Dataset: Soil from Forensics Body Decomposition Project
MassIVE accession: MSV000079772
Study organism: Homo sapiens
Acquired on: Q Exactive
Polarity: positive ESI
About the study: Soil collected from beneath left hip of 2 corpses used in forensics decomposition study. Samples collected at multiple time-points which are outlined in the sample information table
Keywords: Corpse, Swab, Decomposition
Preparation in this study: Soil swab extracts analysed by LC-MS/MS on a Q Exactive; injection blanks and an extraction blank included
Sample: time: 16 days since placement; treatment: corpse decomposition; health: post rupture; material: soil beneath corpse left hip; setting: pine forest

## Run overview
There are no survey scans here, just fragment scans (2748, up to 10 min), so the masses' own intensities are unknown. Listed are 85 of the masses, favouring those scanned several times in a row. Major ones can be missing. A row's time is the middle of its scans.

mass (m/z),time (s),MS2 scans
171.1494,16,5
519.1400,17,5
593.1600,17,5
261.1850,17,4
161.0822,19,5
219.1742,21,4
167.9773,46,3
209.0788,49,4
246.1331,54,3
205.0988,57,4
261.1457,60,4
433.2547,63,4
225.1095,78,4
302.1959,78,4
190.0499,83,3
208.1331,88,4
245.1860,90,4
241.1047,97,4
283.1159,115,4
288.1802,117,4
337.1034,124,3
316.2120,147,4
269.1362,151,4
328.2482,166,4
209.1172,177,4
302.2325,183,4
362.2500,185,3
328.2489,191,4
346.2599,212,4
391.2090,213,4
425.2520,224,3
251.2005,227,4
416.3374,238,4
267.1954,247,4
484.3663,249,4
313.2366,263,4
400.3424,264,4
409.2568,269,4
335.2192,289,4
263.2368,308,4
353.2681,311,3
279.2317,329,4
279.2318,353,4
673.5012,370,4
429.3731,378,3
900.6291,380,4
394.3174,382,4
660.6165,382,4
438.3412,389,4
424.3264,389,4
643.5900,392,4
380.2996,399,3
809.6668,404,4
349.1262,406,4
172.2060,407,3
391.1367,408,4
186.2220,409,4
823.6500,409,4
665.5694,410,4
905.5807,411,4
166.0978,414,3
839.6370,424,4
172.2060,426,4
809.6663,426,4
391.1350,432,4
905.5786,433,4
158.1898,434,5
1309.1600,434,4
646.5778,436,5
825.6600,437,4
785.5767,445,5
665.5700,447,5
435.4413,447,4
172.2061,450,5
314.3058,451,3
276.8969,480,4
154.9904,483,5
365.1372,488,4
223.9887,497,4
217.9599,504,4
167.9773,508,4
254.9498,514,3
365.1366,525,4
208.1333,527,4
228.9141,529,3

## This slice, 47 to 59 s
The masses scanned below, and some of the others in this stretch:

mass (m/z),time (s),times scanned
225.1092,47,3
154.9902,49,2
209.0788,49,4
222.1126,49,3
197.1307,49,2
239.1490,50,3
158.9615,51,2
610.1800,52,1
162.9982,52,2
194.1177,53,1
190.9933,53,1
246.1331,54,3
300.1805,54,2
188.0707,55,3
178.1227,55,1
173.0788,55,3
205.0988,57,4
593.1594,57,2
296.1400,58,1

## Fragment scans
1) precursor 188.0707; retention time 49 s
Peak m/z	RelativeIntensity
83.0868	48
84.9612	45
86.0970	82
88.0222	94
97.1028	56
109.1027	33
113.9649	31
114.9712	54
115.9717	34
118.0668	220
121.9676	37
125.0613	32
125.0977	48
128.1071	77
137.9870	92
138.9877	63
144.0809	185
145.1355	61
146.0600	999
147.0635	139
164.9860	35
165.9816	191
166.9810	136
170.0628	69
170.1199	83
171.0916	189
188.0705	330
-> Composition C11H10NO2+; not identified further. Estimated probability 0.99.
Peak formulas, by exact mass:
  188.0705 precursor
  146.0600 C9H8NO+
  144.0809 C10H10N+

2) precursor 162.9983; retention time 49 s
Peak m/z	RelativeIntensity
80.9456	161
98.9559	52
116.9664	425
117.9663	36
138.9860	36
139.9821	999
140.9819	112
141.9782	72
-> Reads as inorganic or metal-containing ion. Estimated probability 0.80.

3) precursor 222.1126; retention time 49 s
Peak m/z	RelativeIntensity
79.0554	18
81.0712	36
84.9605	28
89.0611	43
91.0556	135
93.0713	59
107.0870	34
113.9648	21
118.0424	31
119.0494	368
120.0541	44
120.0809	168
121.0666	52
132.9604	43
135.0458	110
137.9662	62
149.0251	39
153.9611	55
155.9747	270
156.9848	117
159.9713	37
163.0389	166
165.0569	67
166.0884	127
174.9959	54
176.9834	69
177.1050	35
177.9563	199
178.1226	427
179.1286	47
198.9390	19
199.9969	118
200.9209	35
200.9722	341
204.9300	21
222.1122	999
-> Composition C12H16NO3+; not identified further.

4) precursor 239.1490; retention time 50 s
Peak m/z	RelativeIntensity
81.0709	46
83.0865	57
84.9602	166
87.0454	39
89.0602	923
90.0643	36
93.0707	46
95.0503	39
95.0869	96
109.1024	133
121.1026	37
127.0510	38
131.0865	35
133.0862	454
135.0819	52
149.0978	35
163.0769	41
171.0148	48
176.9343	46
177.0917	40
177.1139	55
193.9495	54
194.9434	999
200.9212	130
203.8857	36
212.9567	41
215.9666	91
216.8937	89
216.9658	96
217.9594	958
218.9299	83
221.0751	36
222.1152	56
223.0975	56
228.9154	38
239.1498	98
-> Composition C10H23O6+; not identified further. Some main peaks are unassigned, so the spectrum may be mixed.

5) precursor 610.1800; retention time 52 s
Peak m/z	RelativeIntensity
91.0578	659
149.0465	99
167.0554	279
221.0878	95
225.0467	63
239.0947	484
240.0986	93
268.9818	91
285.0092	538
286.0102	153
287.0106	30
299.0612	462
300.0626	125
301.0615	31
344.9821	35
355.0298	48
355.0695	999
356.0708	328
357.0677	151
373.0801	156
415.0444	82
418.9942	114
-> Reads as siloxane background ion. Estimated probability 0.95.

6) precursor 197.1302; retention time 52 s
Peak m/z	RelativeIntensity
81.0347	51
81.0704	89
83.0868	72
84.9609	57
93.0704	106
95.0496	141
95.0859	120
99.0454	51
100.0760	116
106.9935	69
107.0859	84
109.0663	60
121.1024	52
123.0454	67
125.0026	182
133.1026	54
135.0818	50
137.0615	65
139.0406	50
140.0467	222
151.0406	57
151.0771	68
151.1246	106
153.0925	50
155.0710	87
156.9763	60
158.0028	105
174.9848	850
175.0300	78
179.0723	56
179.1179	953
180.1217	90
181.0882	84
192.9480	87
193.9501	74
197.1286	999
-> Best ion formula, uncertain: C10H17N2O2+.

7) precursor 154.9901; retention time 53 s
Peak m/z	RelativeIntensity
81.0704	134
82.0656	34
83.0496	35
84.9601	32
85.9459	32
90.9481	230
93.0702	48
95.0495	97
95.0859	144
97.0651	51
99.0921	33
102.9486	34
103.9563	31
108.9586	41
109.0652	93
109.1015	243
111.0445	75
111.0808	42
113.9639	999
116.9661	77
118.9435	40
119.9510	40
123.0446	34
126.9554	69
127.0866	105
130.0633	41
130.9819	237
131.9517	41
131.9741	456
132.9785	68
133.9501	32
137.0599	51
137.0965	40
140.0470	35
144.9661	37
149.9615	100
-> Reads as iron adduct ion (FeC4H7N2O+). Estimated probability 0.92.

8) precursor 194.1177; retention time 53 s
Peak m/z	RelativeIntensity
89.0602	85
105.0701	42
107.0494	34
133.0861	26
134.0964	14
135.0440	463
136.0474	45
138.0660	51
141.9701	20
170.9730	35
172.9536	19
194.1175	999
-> Composition C11H16NO2+; not identified further. Estimated probability 0.99.
Peak formulas, by exact mass:
  194.1175 precursor
  135.0440 C8H7O2+
  107.0494 C7H7O+
  105.0701 C8H9+

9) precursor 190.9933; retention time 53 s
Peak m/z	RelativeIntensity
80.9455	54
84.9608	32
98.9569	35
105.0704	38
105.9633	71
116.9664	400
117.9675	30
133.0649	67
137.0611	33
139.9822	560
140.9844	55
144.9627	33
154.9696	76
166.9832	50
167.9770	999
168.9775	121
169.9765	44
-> Reads as inorganic or metal-containing ion. Estimated probability 0.80.

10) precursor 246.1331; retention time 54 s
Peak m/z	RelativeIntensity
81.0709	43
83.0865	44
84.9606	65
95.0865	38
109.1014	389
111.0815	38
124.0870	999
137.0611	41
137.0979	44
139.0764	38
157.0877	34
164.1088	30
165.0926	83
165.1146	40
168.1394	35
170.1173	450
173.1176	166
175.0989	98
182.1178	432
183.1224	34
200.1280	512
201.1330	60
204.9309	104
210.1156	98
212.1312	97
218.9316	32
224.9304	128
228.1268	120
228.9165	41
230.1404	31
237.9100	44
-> Best ion formula, uncertain: C11H20NO5+. Estimated probability 0.53.
Peak formulas, by exact mass:
  200.1280 C10H18NO3+
  182.1178 C10H16NO2+
  173.1176 C9H17O3+
  170.1173 C9H16NO2+
  109.1014 C8H13+
  83.0865 C6H11+
  81.0709 C6H9+

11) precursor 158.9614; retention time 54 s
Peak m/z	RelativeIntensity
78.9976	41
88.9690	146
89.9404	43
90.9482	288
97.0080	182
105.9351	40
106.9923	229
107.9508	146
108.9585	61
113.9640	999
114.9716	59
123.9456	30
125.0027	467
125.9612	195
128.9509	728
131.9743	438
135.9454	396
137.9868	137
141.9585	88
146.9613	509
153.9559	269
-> Reads as salt cluster ion. Estimated probability 0.80.

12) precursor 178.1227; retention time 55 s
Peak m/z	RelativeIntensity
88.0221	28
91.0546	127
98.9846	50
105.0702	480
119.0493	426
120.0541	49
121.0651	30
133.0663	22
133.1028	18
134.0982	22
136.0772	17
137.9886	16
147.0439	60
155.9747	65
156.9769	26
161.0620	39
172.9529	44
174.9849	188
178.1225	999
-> Composition C11H16NO+; not identified further. Estimated probability 0.93.
Peak formulas, by exact mass:
  178.1225 precursor
  121.0651 C8H9O+
  119.0493 C8H7O+
  105.0702 C8H9+
  91.0546 C7H7+

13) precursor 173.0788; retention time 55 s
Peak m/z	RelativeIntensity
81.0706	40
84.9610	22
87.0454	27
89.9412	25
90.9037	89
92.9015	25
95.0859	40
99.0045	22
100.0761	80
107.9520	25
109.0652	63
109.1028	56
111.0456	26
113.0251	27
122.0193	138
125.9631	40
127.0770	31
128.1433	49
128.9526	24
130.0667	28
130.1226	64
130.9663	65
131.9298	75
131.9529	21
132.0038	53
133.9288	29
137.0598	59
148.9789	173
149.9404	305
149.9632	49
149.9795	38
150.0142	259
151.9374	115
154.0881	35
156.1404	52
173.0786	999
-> Best ion formula, uncertain: C6H14NaO4+. The call may need more than this one scan.

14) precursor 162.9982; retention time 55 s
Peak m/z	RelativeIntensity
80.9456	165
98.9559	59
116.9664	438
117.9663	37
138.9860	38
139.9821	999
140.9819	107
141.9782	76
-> Reads as inorganic or metal-containing ion. Estimated probability 0.80.

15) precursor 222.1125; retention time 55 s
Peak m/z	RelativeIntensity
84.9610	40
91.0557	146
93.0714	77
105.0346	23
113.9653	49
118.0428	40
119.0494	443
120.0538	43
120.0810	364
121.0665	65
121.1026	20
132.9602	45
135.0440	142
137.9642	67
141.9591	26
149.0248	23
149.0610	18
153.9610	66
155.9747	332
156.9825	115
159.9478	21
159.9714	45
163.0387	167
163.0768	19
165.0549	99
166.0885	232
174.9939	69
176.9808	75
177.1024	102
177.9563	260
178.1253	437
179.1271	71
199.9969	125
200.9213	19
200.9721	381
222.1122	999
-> Composition C12H16NO3+; not identified further.

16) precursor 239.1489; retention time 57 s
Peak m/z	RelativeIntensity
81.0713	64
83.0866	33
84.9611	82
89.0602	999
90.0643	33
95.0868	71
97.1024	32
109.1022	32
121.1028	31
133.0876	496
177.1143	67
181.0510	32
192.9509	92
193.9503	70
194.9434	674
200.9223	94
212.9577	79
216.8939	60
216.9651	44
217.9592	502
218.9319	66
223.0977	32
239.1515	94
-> [M+H]+ of C10H22O6; best candidate, uncertain: pentaethylene glycol, OCCOCCOCCOCCOCCO. Some main peaks are unassigned, so the spectrum may be mixed.

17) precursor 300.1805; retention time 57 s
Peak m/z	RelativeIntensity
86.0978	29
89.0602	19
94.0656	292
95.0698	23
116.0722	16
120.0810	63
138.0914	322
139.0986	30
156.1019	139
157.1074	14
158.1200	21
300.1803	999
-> C15H25NO5, seen as [M+H]+. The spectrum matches Rinderine, O(CC1=CCN2CCC(O)C12)C(=O)C(O)(C(C)C)C(C)O (MSI level 2). A positional isomer or stereoisomer could give the same spectrum.
Peak formulas, by exact mass:
  300.1803 precursor
  156.1019 C8H14NO2+ (*OCC1=CCN2CCC(O)C12)
  138.0914 C8H12NO+ (*CC1=CCN2CCC(O)C12)
  120.0810 C8H10N+
  94.0656 C6H8N+

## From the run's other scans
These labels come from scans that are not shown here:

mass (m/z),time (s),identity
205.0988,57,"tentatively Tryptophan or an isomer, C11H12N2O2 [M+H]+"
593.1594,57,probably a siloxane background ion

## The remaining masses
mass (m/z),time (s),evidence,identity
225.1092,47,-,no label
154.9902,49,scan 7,probably an iron adduct ion
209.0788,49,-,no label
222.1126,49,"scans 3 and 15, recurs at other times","probably C12H16NO3+ (perhaps background, or a peak's tail)"
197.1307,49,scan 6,tentatively C10H17N2O2+
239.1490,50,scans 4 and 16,"tentatively pentaethylene glycol, C10H22O6 [M+H]+ (the spectrum may be mixed), usually a lab contaminant"
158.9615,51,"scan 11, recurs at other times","probably a salt cluster ion (perhaps background, or a peak's tail)"
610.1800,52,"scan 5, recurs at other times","probably a siloxane background ion (perhaps background, or a peak's tail)"
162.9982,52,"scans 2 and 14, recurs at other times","probably an inorganic or metal-containing ion (perhaps background, or a peak's tail)"
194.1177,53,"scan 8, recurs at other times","C11H16NO2+ (perhaps background, or a peak's tail)"
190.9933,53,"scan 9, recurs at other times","probably an inorganic or metal-containing ion (perhaps background, or a peak's tail)"
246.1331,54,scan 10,tentatively C11H20NO5+
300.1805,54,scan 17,"putatively Rinderine, C15H25NO5 [M+H]+"
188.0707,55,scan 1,C11H10NO2+
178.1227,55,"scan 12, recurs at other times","C11H16NO+ (perhaps background, or a peak's tail)"
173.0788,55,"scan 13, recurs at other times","tentatively C6H14NaO4+ (perhaps background, or a peak's tail)"
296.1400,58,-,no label